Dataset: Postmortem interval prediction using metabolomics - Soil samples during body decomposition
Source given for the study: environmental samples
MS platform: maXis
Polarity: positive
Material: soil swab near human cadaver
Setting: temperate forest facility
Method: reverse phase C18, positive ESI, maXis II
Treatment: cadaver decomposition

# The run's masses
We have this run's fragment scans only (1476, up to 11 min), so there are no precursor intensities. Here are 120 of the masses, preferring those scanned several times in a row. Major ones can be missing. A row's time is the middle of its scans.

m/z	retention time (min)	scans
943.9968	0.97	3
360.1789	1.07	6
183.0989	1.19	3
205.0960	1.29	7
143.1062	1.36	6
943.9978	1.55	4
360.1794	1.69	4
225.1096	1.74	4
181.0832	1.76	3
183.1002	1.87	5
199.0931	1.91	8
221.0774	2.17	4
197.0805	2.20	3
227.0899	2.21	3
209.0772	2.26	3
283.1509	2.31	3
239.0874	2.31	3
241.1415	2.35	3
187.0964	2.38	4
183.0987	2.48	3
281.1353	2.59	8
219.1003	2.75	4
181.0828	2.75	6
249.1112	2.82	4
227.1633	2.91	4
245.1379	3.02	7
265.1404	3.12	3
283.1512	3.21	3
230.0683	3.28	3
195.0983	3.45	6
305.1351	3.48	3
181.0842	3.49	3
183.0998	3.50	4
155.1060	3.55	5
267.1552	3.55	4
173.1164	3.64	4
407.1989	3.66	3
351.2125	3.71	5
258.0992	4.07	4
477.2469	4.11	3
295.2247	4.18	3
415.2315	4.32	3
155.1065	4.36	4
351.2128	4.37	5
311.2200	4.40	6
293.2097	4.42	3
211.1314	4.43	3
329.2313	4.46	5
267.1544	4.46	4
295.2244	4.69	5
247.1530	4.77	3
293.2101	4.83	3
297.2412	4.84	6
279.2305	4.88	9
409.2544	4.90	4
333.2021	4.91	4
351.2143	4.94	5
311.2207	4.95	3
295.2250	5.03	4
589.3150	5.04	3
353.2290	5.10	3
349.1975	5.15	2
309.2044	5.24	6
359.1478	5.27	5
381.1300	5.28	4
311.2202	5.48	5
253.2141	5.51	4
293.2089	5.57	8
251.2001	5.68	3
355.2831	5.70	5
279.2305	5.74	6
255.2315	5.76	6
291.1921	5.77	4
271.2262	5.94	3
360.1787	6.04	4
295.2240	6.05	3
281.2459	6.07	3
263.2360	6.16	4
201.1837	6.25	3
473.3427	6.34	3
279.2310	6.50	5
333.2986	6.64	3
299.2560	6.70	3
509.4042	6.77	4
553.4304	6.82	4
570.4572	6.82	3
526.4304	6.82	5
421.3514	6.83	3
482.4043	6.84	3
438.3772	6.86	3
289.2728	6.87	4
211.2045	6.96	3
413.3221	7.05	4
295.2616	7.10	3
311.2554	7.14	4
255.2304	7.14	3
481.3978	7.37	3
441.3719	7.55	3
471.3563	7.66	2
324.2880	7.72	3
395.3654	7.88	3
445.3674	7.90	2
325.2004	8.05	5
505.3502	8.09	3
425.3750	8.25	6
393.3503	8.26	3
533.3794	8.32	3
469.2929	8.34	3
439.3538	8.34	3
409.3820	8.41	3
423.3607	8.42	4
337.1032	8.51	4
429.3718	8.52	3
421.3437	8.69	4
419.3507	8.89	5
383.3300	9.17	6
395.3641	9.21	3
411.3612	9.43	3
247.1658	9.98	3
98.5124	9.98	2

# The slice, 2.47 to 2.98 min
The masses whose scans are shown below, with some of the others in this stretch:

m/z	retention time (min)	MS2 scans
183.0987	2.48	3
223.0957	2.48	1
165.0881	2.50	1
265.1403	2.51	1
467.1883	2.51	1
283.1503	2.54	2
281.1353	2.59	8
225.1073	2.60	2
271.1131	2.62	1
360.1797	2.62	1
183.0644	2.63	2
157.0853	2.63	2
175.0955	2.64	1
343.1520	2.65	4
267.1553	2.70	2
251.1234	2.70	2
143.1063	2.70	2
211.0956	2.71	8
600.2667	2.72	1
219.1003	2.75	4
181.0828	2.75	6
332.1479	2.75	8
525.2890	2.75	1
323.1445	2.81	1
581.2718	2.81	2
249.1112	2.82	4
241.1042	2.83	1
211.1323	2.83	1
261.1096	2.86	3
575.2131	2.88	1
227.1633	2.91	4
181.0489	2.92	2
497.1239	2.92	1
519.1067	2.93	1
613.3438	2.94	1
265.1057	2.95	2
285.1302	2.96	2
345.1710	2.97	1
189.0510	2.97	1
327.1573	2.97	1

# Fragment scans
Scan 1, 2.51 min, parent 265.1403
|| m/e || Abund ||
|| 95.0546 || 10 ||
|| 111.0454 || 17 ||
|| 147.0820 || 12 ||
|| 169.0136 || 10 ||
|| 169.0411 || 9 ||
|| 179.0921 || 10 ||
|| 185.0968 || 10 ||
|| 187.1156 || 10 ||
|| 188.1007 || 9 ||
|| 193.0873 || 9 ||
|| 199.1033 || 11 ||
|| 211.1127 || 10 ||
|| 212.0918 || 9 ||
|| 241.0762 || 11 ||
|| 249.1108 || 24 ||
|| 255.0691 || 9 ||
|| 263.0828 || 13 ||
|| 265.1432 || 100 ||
Best ion formula, uncertain: C15H21O4+. A better scan would help confirm this.

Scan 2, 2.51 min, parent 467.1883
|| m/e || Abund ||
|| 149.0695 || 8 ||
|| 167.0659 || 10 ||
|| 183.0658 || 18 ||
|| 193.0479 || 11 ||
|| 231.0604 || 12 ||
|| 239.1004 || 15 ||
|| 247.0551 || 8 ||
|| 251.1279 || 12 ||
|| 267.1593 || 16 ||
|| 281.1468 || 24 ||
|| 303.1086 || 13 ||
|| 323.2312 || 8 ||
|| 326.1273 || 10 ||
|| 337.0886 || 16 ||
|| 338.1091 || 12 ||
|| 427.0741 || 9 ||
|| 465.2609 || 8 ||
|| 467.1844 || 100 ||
Best ion formula, uncertain: C21H32NaO10+. Another ion of the same compound would help confirm this.

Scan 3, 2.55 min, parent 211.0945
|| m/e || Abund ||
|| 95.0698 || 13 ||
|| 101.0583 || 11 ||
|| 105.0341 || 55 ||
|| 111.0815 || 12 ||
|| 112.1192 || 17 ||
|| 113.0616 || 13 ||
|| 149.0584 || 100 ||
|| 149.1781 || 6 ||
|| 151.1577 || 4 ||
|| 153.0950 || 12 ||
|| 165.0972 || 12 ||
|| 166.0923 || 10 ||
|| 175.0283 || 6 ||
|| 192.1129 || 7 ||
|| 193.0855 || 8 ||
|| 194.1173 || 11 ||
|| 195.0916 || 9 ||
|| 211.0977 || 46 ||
[M+H]+ of C11H14O4, probably 2-(2-Hydroxyethoxy)ethyl benzoate, O=C(OCCOCCO)c1ccccc1. A better scan would help confirm this. (p = 0.76).
Possible structures for C11H14O4 [M+H]+ (probability):
  2-(2-Hydroxyethoxy)ethyl benzoate, O=C(OCCOCCO)c1ccccc1, p=0.76
  none of these, p=0.24
Annotated peaks:
  101.0583: C5H9O2+
  105.0341: C7H5O+ benzoyl
  111.0815: C7H11O+
  149.0584: C9H9O2+ (*CCOC(=O)c1ccccc1)
  193.0855: C11H13O3+
  211.0977: C11H15O4+ (precursor)

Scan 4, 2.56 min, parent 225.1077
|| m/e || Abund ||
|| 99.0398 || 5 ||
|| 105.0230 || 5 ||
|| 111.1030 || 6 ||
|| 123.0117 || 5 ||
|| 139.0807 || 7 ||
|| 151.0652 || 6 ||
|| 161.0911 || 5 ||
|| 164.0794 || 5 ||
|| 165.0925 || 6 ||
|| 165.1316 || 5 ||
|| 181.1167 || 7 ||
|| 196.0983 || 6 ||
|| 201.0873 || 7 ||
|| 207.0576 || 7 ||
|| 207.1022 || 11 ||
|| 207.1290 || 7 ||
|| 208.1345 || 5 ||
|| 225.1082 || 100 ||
Neutral losses: CO2 to 181.1167, CH2O2 + H2O to 161.0911. Formula: undetermined. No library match.

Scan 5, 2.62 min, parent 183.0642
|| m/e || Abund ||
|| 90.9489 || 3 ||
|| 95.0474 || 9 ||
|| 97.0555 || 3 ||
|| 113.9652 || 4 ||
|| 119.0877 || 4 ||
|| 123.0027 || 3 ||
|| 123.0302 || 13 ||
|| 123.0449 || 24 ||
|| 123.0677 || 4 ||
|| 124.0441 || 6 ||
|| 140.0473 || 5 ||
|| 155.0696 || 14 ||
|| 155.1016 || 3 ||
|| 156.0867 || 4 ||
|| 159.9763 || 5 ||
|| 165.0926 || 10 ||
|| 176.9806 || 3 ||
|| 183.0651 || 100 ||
Tentatively Syringaldehyde, COc1cc(C=O)cc(OC)c1O or a related isomer (C9H10O4, [M+H]+).

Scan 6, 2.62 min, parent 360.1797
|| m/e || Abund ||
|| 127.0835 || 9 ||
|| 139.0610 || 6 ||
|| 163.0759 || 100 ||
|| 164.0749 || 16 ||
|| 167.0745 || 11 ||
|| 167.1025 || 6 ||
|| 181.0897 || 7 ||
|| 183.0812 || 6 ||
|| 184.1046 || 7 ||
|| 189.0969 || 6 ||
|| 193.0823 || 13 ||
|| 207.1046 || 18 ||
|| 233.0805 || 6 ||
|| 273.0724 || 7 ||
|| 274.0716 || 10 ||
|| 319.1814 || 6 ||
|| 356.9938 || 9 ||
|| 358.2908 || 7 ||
C20H26NO5+; most likely C20H25NO5 as [M+H]+. No structure assigned. (p = 0.78).
Possible structures for C20H22O5 [M+NH4]+ (probability):
  Di(propylene glycol) dibenzoate, CC(COCC(C)OC(=O)c1ccccc1)OC(=O)c1ccccc1, p=0.13
  none of these, p=0.87
Annotated peaks:
  139.0610: C4H11O5+
  163.0759: C10H11O2+
  183.0812: C13H11O+
  233.0805: C13H13O4+
  273.0724: C15H13O5+
  274.0716: C14H12NO5+

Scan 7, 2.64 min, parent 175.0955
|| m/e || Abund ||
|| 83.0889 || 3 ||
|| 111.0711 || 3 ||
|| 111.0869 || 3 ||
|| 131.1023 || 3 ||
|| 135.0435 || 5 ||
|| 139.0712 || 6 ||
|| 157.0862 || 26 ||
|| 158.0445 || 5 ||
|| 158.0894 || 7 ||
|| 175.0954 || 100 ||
The ion is C8H15O4+. A better scan would help confirm this.

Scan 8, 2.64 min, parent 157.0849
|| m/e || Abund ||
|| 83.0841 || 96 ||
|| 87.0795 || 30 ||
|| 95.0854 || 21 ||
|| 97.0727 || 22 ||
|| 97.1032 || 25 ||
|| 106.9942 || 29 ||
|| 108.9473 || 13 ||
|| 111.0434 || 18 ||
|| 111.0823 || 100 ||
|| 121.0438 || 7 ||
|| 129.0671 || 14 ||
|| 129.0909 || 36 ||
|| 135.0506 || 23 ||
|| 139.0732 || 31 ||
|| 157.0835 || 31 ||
C8H13O3+; most likely C8H12O3 as [M+H]+. No structure assigned. (p = 0.82).
Possible structures for C8H12O3 [M+H]+ (probability):
  3,3,5-trimethyloxane-2,6-dione, CC1CC(C)(C)C(=O)OC1=O, p=0.10
  none of these, p=0.90
Annotated peaks:
  83.0841: C6H11+
  87.0795: C5H11O+
  95.0854: C7H11+
  111.0434: C6H7O2+
  111.0823: C7H11O+
  129.0909: C7H13O2+

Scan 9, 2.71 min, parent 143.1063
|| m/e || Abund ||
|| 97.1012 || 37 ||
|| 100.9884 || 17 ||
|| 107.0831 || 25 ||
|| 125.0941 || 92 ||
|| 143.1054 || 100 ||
C8H15O2+; most likely C8H14O2 as [M+H]+. No structure assigned. (p = 0.96).
Possible structures for C8H14O2 [M+H]+ (probability):
  CCCC1CCCC(=O)O1, p=0.11
  2-hydroxy-2,5,5-trimethylcyclopentan-1-one, CC1(C)CCC(C)(O)C1=O, p=0.04
  gamma-Octanolactone, CCCCC1CCC(=O)O1, p=0.03
  3,6-Octanedione, CCC(=O)CCC(=O)CC, p=0.03
  none of these, p=0.79
Annotated peaks:
  97.1012: C7H13+
  125.0941: C8H13O+
  143.1054: C8H15O2+ (precursor)

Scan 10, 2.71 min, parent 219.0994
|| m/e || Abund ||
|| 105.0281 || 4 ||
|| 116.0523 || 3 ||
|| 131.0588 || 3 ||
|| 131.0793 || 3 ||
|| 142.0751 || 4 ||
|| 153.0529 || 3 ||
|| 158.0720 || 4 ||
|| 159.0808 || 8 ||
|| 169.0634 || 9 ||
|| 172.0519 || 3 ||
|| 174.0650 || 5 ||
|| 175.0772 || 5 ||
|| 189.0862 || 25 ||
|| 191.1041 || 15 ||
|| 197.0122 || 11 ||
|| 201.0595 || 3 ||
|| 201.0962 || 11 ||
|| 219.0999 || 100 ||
The ion is C13H15O3+. A better scan would help confirm this.

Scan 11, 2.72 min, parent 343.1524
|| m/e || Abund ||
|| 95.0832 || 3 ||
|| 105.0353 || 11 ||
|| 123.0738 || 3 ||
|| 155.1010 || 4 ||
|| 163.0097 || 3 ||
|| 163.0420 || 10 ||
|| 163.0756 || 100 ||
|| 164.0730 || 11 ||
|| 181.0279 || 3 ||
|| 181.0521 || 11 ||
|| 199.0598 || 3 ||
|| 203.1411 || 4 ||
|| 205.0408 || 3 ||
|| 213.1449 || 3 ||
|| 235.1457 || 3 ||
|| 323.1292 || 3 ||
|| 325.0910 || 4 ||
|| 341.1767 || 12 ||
[M+H]+ of C20H22O5; best candidate, uncertain: Di(propylene glycol) dibenzoate, CC(COCC(C)OC(=O)c1ccccc1)OC(=O)c1ccccc1. (p = 0.58).
Possible structures for C20H22O5 [M+H]+ (probability):
  Di(propylene glycol) dibenzoate, CC(COCC(C)OC(=O)c1ccccc1)OC(=O)c1ccccc1, p=0.58
  2-(2-benzoyloxypropoxy)propyl benzoate, CC(COC(=O)c1ccccc1)OCC(C)OC(=O)c1ccccc1, p=0.04
  none of these, p=0.38
Annotated peaks:
  105.0353: C7H5O+
  163.0756: C10H11O2+
  203.1411: C14H19O+

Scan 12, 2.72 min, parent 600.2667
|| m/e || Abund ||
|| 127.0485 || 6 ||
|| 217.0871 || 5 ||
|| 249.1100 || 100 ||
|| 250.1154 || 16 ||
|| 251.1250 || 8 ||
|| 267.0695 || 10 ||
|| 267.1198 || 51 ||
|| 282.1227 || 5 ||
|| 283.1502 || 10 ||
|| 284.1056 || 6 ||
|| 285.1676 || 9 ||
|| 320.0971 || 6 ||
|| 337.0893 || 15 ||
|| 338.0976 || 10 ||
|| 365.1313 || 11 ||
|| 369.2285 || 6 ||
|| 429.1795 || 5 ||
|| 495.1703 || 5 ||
Likely Lyoniresinol 9'-glucoside, COc1cc(C2c3c(cc(OC)c(O)c3OC)CC(CO)C2COC2OC(CO)C(O)C(O)C2O)cc(OC)c1O or a close isomer (C28H38O13, [M+NH4]+). (p = 0.77).
Annotated peaks:
  217.0871: C13H13O3+
  249.1100: C14H17O4+
  251.1250: C14H19O4+
  267.0695: C9H15O9+
  283.1502: C22H19+
  284.1056: C20H14NO+
  285.1676: C15H25O5+
  320.0971: C12H18NO9+
  337.0893: C16H17O8+
  369.2285: C20H33O6+
  429.1795: C20H29O10+

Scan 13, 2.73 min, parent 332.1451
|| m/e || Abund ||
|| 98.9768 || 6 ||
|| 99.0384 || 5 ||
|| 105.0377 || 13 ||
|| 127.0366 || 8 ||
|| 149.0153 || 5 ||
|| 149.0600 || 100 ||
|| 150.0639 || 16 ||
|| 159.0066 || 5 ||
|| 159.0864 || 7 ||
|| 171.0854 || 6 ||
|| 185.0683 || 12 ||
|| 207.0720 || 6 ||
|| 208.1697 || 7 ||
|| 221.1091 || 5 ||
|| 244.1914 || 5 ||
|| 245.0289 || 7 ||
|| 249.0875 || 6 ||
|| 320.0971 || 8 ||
Best ion formula, uncertain: C18H22NO5+. A better scan would help confirm this. (p = 0.86).
Annotated peaks:
  149.0600: C9H9O2+

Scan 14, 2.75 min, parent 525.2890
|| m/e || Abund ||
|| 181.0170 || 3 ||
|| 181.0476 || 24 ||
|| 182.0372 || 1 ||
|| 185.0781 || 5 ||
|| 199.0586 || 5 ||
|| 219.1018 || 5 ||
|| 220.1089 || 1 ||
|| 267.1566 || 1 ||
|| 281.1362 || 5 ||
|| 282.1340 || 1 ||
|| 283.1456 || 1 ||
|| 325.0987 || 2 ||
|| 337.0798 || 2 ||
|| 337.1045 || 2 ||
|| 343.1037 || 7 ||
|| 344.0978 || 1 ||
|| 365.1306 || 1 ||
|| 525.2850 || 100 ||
[M+Na]+ of C22H46O12; best candidate, uncertain: undecaethylene glycol, OCCOCCOCCOCCOCCOCCOCCOCCOCCOCCOCCO. Another ion of the same compound would help confirm this. (p = 0.61).
Annotated peaks:
  185.0781: C7H14NaO4+
  219.1018: C13H15O3+
  525.2850: C22H46NaO12+ (precursor)

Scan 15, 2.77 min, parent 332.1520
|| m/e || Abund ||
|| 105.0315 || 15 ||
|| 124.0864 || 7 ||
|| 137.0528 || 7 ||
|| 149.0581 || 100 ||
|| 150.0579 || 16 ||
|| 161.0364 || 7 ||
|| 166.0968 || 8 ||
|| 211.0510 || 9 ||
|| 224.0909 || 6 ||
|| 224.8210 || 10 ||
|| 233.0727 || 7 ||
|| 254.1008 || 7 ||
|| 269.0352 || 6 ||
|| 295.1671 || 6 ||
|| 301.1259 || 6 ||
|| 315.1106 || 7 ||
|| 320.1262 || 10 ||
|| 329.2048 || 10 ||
Best ion formula, uncertain: C18H22NO5+. A better scan would help confirm this. (p = 0.86).
Annotated peaks:
  149.0581: C9H9O2+
  224.0909: C11H14NO4+
  254.1008: C12H16NO5+

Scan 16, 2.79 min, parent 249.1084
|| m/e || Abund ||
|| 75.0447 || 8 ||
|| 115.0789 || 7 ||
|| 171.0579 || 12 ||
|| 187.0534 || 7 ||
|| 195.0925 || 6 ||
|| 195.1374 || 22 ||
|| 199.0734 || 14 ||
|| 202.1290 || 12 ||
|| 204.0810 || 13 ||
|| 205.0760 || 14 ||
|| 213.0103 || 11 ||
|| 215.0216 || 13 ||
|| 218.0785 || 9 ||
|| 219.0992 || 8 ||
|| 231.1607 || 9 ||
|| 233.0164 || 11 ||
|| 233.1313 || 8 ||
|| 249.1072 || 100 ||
Neutral losses: CH2O to 219.0992. By mass alone: 75.0447 C3H7O2+. Formula: undetermined. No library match.

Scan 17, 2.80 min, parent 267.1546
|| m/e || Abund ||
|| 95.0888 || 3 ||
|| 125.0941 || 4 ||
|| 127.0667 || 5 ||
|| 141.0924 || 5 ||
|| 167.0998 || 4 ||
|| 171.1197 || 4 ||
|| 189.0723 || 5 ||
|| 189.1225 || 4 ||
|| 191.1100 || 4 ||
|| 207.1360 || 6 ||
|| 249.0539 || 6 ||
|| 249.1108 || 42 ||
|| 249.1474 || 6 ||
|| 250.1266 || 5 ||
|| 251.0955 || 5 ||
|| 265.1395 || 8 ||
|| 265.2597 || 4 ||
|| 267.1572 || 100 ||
Best ion formula, uncertain: C13H24NaO4+. A better scan would help confirm this.

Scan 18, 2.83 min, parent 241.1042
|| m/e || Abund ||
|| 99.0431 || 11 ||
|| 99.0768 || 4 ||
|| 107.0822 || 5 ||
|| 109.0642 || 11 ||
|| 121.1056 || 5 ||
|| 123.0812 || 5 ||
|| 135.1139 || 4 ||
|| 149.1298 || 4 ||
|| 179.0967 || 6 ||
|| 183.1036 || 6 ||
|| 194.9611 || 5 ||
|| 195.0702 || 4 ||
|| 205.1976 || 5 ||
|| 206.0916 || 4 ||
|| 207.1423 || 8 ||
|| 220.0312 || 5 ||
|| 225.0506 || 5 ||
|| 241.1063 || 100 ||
The ion is C10H18NaO5+. Another ion of the same compound would help confirm this.

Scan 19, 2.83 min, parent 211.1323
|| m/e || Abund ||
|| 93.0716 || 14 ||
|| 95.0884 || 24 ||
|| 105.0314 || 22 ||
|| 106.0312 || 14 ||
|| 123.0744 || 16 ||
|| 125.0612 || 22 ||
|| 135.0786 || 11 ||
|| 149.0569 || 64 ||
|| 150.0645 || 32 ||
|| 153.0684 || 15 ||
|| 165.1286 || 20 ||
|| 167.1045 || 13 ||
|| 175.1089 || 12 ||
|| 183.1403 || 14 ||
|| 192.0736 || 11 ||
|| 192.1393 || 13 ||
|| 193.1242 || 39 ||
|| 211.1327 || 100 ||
Best ion formula, uncertain: C12H19O3+.

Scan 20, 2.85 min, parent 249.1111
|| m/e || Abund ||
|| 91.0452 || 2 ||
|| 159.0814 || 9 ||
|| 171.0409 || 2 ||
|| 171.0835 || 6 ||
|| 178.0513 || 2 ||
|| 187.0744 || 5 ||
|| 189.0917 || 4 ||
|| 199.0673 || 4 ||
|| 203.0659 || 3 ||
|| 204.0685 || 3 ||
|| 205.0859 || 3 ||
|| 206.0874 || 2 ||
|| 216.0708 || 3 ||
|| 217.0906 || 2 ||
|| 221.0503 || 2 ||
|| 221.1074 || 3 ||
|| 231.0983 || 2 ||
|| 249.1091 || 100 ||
Best ion formula, uncertain: C14H17O4+.

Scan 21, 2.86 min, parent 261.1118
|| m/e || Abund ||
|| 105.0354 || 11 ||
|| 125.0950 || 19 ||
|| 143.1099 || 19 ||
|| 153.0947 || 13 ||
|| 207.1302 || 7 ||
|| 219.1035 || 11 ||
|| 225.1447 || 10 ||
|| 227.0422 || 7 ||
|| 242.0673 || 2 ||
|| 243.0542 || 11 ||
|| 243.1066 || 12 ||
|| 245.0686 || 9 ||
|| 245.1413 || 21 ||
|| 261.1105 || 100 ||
The ion is C13H18NaO4+. Another ion of the same compound would help confirm this.

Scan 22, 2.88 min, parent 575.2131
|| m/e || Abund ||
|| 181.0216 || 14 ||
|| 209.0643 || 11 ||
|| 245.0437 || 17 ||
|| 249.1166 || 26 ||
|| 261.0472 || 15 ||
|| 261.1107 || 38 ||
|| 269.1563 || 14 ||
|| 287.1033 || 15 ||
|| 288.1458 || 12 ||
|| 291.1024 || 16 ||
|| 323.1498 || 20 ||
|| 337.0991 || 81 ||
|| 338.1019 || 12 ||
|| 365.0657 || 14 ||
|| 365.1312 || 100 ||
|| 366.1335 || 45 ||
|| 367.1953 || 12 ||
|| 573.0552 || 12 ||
Best ion formula, uncertain: C27H36NaO12+. A better scan would help confirm this. (p = 0.62).
Annotated peaks:
  209.0643: C7H13O7+
  261.0472: C6H13O11+
  365.0657: C11H18NaO12+
  367.1953: C16H31O9+

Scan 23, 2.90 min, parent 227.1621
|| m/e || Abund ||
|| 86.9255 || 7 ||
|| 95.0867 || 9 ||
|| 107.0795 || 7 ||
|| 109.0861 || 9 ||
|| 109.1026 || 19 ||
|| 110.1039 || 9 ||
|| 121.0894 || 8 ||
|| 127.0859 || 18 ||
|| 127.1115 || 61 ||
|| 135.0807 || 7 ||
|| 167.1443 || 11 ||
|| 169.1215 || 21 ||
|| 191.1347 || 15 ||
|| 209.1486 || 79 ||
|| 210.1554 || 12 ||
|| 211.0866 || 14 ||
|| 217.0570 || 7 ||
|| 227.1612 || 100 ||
The ion is C13H23O3+. A better scan would help confirm this.

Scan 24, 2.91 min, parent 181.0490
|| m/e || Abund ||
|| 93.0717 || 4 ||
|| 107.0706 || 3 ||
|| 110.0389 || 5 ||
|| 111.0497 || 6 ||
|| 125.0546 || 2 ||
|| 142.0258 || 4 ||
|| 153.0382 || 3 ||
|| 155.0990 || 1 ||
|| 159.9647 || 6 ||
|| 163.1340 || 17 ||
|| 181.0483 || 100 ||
The ion is C9H9O4+. A better scan would help confirm this.

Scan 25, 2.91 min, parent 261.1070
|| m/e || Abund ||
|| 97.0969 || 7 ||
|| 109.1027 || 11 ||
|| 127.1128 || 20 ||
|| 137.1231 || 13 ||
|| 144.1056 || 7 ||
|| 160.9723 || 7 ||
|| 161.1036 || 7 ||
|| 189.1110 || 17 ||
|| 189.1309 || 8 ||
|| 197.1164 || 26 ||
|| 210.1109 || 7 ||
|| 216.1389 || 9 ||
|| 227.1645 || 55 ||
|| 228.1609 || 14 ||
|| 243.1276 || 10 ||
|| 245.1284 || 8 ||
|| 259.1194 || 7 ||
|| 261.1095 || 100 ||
Best ion formula, uncertain: C13H18NaO4+. Another ion of the same compound would help confirm this.

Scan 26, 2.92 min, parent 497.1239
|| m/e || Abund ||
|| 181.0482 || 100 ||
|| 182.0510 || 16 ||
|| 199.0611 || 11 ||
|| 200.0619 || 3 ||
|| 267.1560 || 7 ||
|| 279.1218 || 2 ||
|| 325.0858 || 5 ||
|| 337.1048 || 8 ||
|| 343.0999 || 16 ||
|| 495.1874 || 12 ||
C22H25O13+; most likely C22H24O13 as [M+H]+. No structure assigned. (p = 0.96).
Possible structures for C22H24O13 [M+H]+ (probability):
  COc1cc(C(=O)OCC2OC(Oc3ccc(O)c(C(=O)O)c3)C(O)C(O)C2O)cc(OC)c1O, p=0.24
  none of these, p=0.76
Annotated peaks:
  181.0482: C9H9O4+
  199.0611: C9H11O5+
  337.1048: C20H17O5+
  343.0999: C15H19O9+

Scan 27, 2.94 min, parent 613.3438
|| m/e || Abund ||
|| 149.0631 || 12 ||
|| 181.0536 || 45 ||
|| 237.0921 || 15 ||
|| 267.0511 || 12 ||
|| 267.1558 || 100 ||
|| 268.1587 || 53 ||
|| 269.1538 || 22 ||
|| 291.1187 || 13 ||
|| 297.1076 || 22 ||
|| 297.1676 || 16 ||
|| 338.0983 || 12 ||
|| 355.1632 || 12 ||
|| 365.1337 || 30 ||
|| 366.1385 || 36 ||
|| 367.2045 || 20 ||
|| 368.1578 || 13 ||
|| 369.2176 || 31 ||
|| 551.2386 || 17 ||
Best ion formula, uncertain: C26H54NaO14+. Another ion of the same compound would help confirm this.

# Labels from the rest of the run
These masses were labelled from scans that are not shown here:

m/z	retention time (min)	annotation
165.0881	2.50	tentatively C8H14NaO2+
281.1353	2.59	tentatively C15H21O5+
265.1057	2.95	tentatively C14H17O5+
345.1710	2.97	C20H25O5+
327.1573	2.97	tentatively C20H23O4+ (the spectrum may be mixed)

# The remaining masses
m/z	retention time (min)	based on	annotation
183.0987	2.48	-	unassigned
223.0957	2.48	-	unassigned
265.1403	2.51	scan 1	tentatively C15H21O4+
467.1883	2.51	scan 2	tentatively C21H32NaO10+
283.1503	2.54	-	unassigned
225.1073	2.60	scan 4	unassigned
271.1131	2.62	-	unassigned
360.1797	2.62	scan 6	probably C20H25NO5 [M+H]+
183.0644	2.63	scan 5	tentatively Syringaldehyde or an isomer, C9H10O4 [M+H]+
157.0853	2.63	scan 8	probably C8H12O3 [M+H]+
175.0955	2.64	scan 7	probably C8H15O4+
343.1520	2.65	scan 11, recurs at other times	tentatively Di(propylene glycol) dibenzoate, C20H22O5 [M+H]+, usually a lab contaminant (perhaps background, or a peak's tail)
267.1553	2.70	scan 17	tentatively C13H24NaO4+
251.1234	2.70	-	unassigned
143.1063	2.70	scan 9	probably C8H14O2 [M+H]+
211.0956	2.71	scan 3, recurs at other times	likely 2-(2-Hydroxyethoxy)ethyl benzoate, C11H14O4 [M+H]+, usually a lab contaminant (perhaps background, or a peak's tail)
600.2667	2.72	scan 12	likely Lyoniresinol 9'-glucoside or an isomer, C28H38O13 [M+NH4]+
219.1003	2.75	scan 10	probably C13H15O3+
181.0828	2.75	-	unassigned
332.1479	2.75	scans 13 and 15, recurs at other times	tentatively C18H22NO5+ (perhaps background, or a peak's tail)
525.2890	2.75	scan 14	tentatively undecaethylene glycol, C22H46O12 [M+Na]+, usually a lab contaminant
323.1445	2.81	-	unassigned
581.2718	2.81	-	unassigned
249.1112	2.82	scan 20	tentatively C14H17O4+
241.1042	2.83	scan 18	probably C10H18NaO5+
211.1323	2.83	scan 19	tentatively C12H19O3+
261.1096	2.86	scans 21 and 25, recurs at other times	probably C13H18NaO4+ (perhaps background, or a peak's tail)
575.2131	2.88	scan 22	tentatively C27H36NaO12+
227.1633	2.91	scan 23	probably C13H23O3+
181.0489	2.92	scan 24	probably C9H9O4+
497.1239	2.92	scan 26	probably C22H24O13 [M+H]+
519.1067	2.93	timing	probably [M+Na]+ of the molecule that gives 497.1239 (C22H24O13)
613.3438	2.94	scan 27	tentatively C26H54NaO14+
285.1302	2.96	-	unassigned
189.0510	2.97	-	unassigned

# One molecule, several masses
- At 2.92 min, 2 masses probably come from one molecule, C22H24O13: 497.1239 [M+H]+ and 519.1067 [M+Na]+.